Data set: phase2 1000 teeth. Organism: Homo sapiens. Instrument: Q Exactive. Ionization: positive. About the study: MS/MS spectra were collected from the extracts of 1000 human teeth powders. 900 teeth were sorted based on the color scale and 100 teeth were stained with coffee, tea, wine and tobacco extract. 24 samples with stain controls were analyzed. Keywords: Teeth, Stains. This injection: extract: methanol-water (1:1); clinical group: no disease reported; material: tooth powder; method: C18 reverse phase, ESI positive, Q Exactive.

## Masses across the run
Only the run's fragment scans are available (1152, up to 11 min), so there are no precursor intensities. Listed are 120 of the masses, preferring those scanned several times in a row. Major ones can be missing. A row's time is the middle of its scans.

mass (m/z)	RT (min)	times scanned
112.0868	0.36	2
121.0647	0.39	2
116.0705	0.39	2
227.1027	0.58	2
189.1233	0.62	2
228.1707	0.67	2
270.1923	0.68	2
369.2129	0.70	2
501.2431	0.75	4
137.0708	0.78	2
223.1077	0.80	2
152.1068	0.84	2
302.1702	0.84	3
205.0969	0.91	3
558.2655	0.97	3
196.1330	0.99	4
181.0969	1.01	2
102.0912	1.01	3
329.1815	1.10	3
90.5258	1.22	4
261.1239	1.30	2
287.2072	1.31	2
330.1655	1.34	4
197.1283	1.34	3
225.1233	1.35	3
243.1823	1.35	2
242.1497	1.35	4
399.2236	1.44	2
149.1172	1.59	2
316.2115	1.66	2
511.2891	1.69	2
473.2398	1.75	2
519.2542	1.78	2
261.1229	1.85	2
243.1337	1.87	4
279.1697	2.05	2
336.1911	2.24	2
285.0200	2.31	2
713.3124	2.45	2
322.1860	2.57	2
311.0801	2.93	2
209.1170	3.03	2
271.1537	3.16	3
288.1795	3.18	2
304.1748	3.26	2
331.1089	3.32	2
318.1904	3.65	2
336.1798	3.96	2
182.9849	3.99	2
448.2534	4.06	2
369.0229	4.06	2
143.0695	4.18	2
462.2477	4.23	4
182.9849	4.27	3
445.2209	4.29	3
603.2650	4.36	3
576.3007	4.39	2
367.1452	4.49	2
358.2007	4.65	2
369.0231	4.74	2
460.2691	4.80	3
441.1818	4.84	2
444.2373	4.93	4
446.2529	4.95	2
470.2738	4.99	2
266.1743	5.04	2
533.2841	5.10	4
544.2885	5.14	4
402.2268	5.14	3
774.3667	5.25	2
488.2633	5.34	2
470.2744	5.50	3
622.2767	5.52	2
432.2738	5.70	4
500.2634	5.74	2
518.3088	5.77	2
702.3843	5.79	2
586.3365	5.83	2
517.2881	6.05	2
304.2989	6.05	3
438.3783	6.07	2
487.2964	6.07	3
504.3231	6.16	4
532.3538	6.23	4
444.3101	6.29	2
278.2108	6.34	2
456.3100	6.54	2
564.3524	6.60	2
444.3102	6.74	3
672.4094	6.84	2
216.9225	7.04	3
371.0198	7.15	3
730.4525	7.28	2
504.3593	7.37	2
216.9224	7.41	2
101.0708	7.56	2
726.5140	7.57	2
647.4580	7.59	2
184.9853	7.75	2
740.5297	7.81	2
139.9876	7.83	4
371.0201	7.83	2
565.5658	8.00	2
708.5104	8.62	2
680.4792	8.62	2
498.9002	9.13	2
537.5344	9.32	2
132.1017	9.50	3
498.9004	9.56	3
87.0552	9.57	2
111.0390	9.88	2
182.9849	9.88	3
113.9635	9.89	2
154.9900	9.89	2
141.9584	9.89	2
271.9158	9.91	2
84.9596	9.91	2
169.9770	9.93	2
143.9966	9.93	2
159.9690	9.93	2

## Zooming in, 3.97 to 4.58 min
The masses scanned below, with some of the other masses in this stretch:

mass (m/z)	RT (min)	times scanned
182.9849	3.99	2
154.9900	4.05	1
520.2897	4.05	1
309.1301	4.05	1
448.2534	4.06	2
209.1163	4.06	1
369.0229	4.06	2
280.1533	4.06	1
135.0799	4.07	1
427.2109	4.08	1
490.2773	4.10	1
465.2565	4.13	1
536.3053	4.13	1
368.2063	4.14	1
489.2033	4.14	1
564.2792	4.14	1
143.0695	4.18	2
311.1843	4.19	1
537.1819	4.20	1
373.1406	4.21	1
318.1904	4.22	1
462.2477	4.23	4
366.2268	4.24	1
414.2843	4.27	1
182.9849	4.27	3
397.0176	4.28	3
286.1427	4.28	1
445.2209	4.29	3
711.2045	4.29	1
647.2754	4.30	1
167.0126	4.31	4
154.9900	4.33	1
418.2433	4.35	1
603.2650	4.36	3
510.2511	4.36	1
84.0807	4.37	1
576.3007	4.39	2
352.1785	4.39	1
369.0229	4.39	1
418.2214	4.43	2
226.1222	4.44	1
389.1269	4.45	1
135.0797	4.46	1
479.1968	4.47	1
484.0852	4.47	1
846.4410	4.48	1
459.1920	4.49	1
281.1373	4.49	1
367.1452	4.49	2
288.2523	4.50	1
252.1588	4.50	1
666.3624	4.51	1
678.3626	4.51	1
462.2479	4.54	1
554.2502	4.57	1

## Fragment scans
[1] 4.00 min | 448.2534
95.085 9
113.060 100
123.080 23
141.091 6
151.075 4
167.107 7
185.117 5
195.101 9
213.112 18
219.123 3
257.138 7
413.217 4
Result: Likely formula C21H34O9 ([M+NH4]+, ion C21H38NO9+). (p = 0.98). Likely class: Carboxylic acids and derivatives.
Annotated peaks:
  257.138 = C13H21O5+
  213.112 = C11H17O4+
  195.101 = C11H15O3+
  185.117 = C10H17O3+
  167.107 = C10H15O2+
  141.091 = C8H13O2+
  123.080 = C8H11O+
  113.060 = C6H9O2+
  95.085 = C7H11+

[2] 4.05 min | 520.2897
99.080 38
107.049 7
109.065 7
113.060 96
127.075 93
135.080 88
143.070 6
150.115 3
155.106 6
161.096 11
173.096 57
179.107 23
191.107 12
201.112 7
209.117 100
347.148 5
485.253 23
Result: Likely formula C28H38O8 ([M+NH4]+, ion C28H42NO8+). (p = 0.99). Likely class: Benzene and substituted derivatives.
Annotated peaks:
  485.253 = C28H37O7+ (loss of H2O + NH3)
  347.148 = C19H23O6+
  209.117 = C12H17O3+
  201.112 = C10H17O4+
  191.107 = C12H15O2+
  179.107 = C11H15O2+
  173.096 = C12H13O+
  161.096 = C11H13O+
  155.106 = C9H15O2+
  143.070 = C7H11O3+
  135.080 = C9H11O+
  127.075 = C7H11O2+
  113.060 = C6H9O2+
  109.065 = C7H9O+
  107.049 = C7H7O+
  99.080 = C6H11O+

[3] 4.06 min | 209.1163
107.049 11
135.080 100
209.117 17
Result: The ion is C12H17O3+. (p = 0.99).
Annotated peaks:
  209.117 = C12H17O3+ (precursor)
  135.080 = C9H11O+ (loss of C3H6O2)
  107.049 = C7H7O+

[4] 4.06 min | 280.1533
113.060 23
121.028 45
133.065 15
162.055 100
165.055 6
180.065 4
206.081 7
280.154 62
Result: Ion formula probably C15H22NO4+. (p = 0.52).
Annotated peaks:
  280.154 = C15H22NO4+ (precursor)
  206.081 = C11H12NO3+ (loss of C4H10O)
  180.065 = C9H10NO3+
  165.055 = C9H9O3+
  162.055 = C9H8NO2+
  133.065 = C9H9O+
  121.028 = C7H5O2+
  113.060 = C6H9O2+

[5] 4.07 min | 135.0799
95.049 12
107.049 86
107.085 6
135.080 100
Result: The ion is C9H11O+. (p = 1.00). Likely class: Phenol ethers.
Annotated peaks:
  135.080 = C9H11O+ (precursor)
  107.085 = C8H11+ (loss of CO)
  107.049 = C7H7O+ (loss of C2H4)
  95.049 = C6H7O+ (loss of C3H4)

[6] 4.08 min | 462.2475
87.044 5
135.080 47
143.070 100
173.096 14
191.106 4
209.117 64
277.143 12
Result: Likely formula C25H32O7 ([M+NH4]+, ion C25H36NO7+). (p = 0.99). Likely class: Benzene and substituted derivatives.
Possible structures for C25H32O7 [M+NH4]+ (probability):
  C=C(C)C(=O)OCC(O)COc1ccc(C(C)(C)c2ccc(OCC(O)CO)cc2)cc1 (in silico) 0.23
  other 0.77
Annotated peaks:
  277.143 = C16H21O4+
  209.117 = C12H17O3+
  191.106 = C12H15O2+
  173.096 = C12H13O+
  143.070 = C7H11O3+
  135.080 = C9H11O+
  87.044 = C4H7O2+

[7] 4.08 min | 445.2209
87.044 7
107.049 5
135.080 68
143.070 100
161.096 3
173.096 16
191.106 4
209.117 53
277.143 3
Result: Elutes with scan 6, and the two masses fit one molecule, C25H32O7, as [M+NH4]+ there and [M+H]+ here. The ion is then C25H33O7+.
Possible structures for C25H32O7 [M+H]+ (probability):
  C=C(C)C(=O)OCC(O)COc1ccc(C(C)(C)c2ccc(OCC(O)CO)cc2)cc1 (in silico) 0.19
  CC=CC(=O)OCC(O)COc1ccc(C(C)(C)c2ccc(OCC(O)CO)cc2)cc1 (in silico) 0.03
  other 0.78
Annotated peaks:
  209.117 = C12H17O3+
  191.106 = C12H15O2+
  173.096 = C12H13O+
  143.070 = C7H11O3+
  135.080 = C9H11O+
  107.049 = C7H7O+
  87.044 = C4H7O2+

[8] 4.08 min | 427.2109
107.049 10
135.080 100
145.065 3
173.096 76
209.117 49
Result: The ion is C25H31O6+. (p = 0.98). Likely class: Benzene and substituted derivatives.
Annotated peaks:
  209.117 = C12H17O3+
  173.096 = C12H13O+
  135.080 = C9H11O+
  107.049 = C7H7O+

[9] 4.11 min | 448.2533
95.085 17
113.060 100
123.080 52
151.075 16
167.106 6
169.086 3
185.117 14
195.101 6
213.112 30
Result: Likely formula C21H34O9 ([M+NH4]+, ion C21H38NO9+). (p = 0.98). Likely class: Carboxylic acids and derivatives.
Annotated peaks:
  213.112 = C11H17O4+
  195.101 = C11H15O3+
  185.117 = C10H17O3+
  167.106 = C10H15O2+
  151.075 = C9H11O2+
  123.080 = C8H11O+
  113.060 = C6H9O2+
  95.085 = C7H11+

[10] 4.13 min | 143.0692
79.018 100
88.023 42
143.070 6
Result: The ion is C7H11O3+. (p = 0.98).
Possible structures for C7H10O3 [M+H]+ (probability):
  Glycidyl methacrylate, C=C(C)C(=O)OCC1CO1 0.15
  Diallyl carbonate, C=CCOC(=O)OCC=C 0.04
  other 0.81
Annotated peaks:
  143.070 = C7H11O3+ (precursor)
  79.018 = C5H3O+

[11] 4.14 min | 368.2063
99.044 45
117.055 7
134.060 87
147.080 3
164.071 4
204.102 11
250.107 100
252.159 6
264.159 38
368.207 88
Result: Likely formula C19H29NO6 ([M+H]+, ion C19H30NO6+). (p = 0.91). Likely class: Benzene and substituted derivatives.
Annotated peaks:
  368.207 = C19H30NO6+ (precursor)
  264.159 = C15H22NO3+
  252.159 = C14H22NO3+
  250.107 = C13H16NO4+
  204.102 = C12H14NO2+
  134.060 = C8H8NO+
  117.055 = C5H9O3+
  99.044 = C5H7O2+

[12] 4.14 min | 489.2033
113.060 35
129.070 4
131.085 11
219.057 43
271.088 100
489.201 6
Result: Ranked ion formulas (unconfirmed): C26H34O7P+ 0.51. The first would be C26H33O7P as [M+H]+. If C26H34O7P+: fragment formulas: 131.085 C10H11+, 113.060 C6H9O2+.

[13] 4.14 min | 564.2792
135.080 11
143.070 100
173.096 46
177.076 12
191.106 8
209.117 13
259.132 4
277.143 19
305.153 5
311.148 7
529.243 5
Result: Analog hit: {(Propane-2,2-diyl)bis[(4,1-phenylene)oxy]-2-hydroxypropane-3,1-diyl} bis(2-methylprop-2-enoate) | C=C(C)C(=O)OCC(O)COc1ccc(C(C)(C)c2ccc(OCC(O)COC(=O)C(=C)C)cc2)cc1 | [M+NH4]+ | delta +34.0055 | +H2O2. So [M+NH4]+ of C29H38O10. Treat the relationship as a lead only.
Annotated peaks:
  529.243 = C29H37O9+ (loss of H2O + NH3)
  311.148 = C16H23O6+
  305.153 = C21H21O2+
  277.143 = C16H21O4+
  259.132 = C16H19O3+
  209.117 = C12H17O3+
  191.106 = C12H15O2+
  177.076 = C7H13O5+
  173.096 = C12H13O+
  143.070 = C7H11O3+
  135.080 = C9H11O+

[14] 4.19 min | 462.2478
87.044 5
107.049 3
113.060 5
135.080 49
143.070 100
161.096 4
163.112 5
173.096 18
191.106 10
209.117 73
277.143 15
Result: Likely formula C25H32O7 ([M+NH4]+, ion C25H36NO7+). (p = 0.99). Likely class: Benzene and substituted derivatives.
Possible structures for C25H32O7 [M+NH4]+ (probability):
  C=C(C)C(=O)OCC(O)COc1ccc(C(C)(C)c2ccc(OCC(O)CO)cc2)cc1 (in silico) 0.23
  other 0.77
Annotated peaks:
  277.143 = C16H21O4+
  209.117 = C12H17O3+
  191.106 = C12H15O2+
  173.096 = C12H13O+
  163.112 = C11H15O+
  161.096 = C11H13O+
  143.070 = C7H11O3+
  135.080 = C9H11O+
  113.060 = C6H9O2+
  87.044 = C4H7O2+

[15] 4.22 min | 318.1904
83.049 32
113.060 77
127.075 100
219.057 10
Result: Likely formula C15H24O6 ([M+NH4]+, ion C15H28NO6+). (p = 0.97).
Possible structures for C15H24O6 [M+NH4]+ (probability):
  C=C(C)C(=O)OCCOCCOCCOC(=O)C(C)=CC (in silico) 0.21
  other 0.79
Annotated peaks:
  127.075 = C7H11O2+
  113.060 = C6H9O2+
  83.049 = C5H7O+

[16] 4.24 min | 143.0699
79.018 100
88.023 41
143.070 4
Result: The ion is C7H11O3+. May be an in-source fragment. (p = 0.98).
Annotated peaks:
  143.070 = C7H11O3+ (precursor)
  79.018 = C5H3O+

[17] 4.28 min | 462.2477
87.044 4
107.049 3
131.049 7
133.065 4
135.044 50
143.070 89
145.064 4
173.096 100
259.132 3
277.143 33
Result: Likely formula C25H32O7 ([M+NH4]+, ion C25H36NO7+). (p = 0.99). Likely class: Benzene and substituted derivatives.
Possible structures for C25H32O7 [M+NH4]+ (probability):
  C=C(C)C(=O)OCC(O)COc1ccc(C(C)(C)c2ccc(OCC(O)CO)cc2)cc1 (in silico) 0.22
  other 0.78
Annotated peaks:
  277.143 = C16H21O4+
  173.096 = C12H13O+
  143.070 = C7H11O3+
  135.044 = C8H7O2+
  131.049 = C9H7O+

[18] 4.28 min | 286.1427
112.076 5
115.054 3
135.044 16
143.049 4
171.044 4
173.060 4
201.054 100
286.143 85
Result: Piperine, C17H19NO3, [M+H]+, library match (level 2). SMILES c12cc(C=CC=CC(=O)N3CCCCC3)ccc1OCO2. Belongs to Alkaloids and derivatives.
Annotated peaks:
  286.143 = C17H20NO3+ (precursor)
  201.054 = C12H9O3+ (loss of C5H11N)
  173.060 = C11H9O2+
  171.044 = C11H7O2+
  143.049 = C10H7O+
  135.044 = C8H7O2+
  115.054 = C9H7+
  112.076 = C6H10NO+

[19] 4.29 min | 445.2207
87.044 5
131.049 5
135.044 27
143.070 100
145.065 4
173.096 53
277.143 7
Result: This mass peaks at the same time as that of scan 6, and the two masses fit one molecule, C25H32O7, as [M+NH4]+ there and [M+H]+ here. That would make the ion C25H33O7+.
Possible structures for C25H32O7 [M+H]+ (probability):
  C=C(C)C(=O)OCC(O)COc1ccc(C(C)(C)c2ccc(OCC(O)CO)cc2)cc1 (in silico) 0.22
  other 0.78
Annotated peaks:
  277.143 = C16H21O4+
  173.096 = C12H13O+
  143.070 = C7H11O3+
  135.044 = C8H7O2+
  131.049 = C9H7O+
  87.044 = C4H7O2+

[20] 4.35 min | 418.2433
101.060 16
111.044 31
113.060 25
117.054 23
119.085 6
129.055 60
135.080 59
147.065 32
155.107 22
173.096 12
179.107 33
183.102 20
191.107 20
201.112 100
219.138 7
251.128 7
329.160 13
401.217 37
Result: The ion is C20H36NO8+. (p = 1.00).
Annotated peaks:
  401.217 = C20H33O8+ (loss of NH3)
  329.160 = C16H25O7+ (loss of C4H11NO)
  219.138 = C14H19O2+
  201.112 = C10H17O4+
  191.107 = C12H15O2+
  183.102 = C10H15O3+
  179.107 = C11H15O2+
  173.096 = C12H13O+
  155.107 = C9H15O2+
  147.065 = C6H11O4+
  135.080 = C9H11O+
  129.055 = C6H9O3+
  119.085 = C9H11+
  117.054 = C5H9O3+
  113.060 = C6H9O2+
  111.044 = C6H7O2+
  101.060 = C5H9O2+

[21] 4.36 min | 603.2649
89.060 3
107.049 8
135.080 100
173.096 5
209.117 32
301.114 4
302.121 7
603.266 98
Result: Ranked ion formulas (unconfirmed): C28H43O14+ 0.81. The first would be C28H42O14 as [M+H]+. If C28H43O14+: assigned ions: 301.114 C10H21O10+, 209.117 C12H17O3+, 173.096 C12H13O+, 135.080 C9H11O+, 107.049 C7H7O+.

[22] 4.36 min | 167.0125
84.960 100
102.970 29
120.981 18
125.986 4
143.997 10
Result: Likely inorganic or metal-containing ion. (p = 0.80)

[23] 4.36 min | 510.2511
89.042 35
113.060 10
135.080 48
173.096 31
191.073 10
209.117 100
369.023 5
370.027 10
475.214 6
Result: Ranked ion formulas (unconfirmed): C26H40NO7S+ 0.75. If C26H40NO7S+: assigned product ions: 475.214 C26H35O6S+, 209.117 C12H17O3+, 191.073 C8H15O3S+, 173.096 C12H13O+, 135.080 C9H11O+, 113.060 C6H9O2+, 89.042 C4H9S+.

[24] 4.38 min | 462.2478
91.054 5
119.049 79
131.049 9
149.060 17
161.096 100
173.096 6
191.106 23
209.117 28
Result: Likely formula C25H32O7 ([M+NH4]+, ion C25H36NO7+). (p = 0.95).
Annotated peaks:
  209.117 = C12H17O3+
  191.106 = C12H15O2+
  173.096 = C12H13O+
  161.096 = C11H13O+
  149.060 = C9H9O2+
  131.049 = C9H7O+
  119.049 = C8H7O+
  91.054 = C7H7+

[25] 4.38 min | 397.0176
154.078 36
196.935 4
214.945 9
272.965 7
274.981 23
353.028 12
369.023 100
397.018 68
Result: Losses from the precursor: CO to 369.023, CO2 to 353.028. Ranked ion formulas (unconfirmed): C19H14BrN2O3+ 0.15.

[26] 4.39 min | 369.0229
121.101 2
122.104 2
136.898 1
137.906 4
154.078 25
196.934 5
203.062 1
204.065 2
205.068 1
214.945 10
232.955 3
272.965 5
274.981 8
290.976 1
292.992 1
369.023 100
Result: Likely inorganic or metal-containing ion. (p = 0.80)

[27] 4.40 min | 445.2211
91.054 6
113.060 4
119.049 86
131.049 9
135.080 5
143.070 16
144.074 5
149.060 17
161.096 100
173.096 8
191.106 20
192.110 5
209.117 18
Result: This mass peaks at the same time as that of scan 6, and the two masses fit one molecule, C25H32O7, as [M+NH4]+ there and [M+H]+ here. The ion is then C25H33O7+.
Possible structures for C25H32O7 [M+H]+ (probability):
  C=C(C)C(=O)OCC(O)COc1ccc(C(C)(C)c2ccc(OCC(O)CO)cc2)cc1 (in silico) 0.11
  CC(C)(c1ccc(OCC(O)COCOCC2CO2)cc1)c1ccc(OCC2CO2)cc1 0.07
  C=CC(=O)OCC(O)COc1ccc(C(C)(C)c2ccc(OCC(O)COC)cc2)cc1 0.03
  other 0.79
Annotated peaks:
  209.117 = C12H17O3+
  191.106 = C12H15O2+
  173.096 = C12H13O+
  161.096 = C11H13O+
  149.060 = C9H9O2+
  143.070 = C7H11O3+
  135.080 = C9H11O+
  131.049 = C9H7O+
  119.049 = C8H7O+
  113.060 = C6H9O2+
  91.054 = C7H7+

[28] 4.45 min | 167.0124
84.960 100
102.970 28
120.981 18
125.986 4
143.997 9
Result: Likely inorganic or metal-containing ion. (p = 0.80)

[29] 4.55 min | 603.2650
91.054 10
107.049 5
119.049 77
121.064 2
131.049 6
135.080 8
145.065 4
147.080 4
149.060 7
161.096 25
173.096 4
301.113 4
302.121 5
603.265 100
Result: Ion formula probably C28H43O14+. Another ion of the same compound would help confirm this. (p = 0.53).
Annotated peaks:
  603.265 = C28H43O14+ (precursor)
  301.113 = C10H21O10+
  173.096 = C12H13O+
  161.096 = C11H13O+
  149.060 = C9H9O2+
  147.080 = C10H11O+
  145.065 = C10H9O+
  135.080 = C9H11O+
  131.049 = C9H7O+
  119.049 = C8H7O+
  107.049 = C7H7O+
  91.054 = C7H7+

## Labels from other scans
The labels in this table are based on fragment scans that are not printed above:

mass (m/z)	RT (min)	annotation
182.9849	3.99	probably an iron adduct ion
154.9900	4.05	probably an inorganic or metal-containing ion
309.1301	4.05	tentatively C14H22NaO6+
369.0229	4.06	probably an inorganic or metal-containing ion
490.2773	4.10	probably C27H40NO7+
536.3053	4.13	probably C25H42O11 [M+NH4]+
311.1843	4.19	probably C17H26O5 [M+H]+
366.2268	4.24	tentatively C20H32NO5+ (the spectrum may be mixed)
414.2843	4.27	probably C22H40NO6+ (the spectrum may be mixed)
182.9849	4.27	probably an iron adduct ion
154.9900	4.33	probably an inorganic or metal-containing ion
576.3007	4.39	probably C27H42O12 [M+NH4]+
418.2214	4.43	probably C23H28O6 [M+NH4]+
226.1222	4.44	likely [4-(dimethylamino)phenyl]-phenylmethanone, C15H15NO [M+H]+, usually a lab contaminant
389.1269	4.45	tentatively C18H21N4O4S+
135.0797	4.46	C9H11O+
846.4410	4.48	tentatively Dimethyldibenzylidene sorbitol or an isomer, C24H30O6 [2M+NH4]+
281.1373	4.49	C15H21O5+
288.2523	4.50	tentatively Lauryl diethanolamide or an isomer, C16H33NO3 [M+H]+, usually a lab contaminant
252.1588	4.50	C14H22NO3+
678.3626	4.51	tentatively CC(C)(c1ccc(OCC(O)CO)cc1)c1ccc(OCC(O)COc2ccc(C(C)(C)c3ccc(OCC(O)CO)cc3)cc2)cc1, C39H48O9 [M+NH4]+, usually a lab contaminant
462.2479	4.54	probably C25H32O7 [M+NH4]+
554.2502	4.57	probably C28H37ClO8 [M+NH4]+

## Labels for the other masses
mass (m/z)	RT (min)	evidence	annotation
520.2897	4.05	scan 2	probably C28H38O8 [M+NH4]+
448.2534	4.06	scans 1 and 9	probably C21H34O9 [M+NH4]+
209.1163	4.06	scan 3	C12H17O3+
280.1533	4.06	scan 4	tentatively C15H22NO4+
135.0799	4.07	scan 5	C9H11O+
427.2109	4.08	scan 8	C25H31O6+
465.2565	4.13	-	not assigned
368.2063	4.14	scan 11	probably C19H29NO6 [M+H]+
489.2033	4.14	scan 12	not assigned
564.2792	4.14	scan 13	probably C29H38O10 [M+NH4]+
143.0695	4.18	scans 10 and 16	C7H11O3+
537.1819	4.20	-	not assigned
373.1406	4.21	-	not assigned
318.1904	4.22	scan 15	probably C15H24O6 [M+NH4]+
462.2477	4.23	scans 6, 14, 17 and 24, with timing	probably [M+NH4]+ of the molecule that gives 445.2209 (C25H32O7)
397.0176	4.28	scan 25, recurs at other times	not assigned (perhaps background, or a peak's tail)
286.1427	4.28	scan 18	putatively Piperine, C17H19NO3 [M+H]+
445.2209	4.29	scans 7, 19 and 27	probably C25H32O7 [M+H]+
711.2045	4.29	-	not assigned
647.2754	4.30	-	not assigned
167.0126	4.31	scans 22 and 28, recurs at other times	probably an inorganic or metal-containing ion (perhaps background, or a peak's tail)
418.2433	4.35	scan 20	C20H36NO8+
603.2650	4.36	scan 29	tentatively C28H43O14+
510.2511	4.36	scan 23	not assigned
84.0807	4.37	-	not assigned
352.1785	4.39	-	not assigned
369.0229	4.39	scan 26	probably an inorganic or metal-containing ion
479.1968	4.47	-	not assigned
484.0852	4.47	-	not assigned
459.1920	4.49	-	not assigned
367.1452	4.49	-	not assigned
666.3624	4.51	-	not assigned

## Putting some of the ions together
- At 4.29 min, 2 masses probably come from one molecule, C25H32O7: 445.2209 [M+H]+ and 462.2477 [M+NH4]+.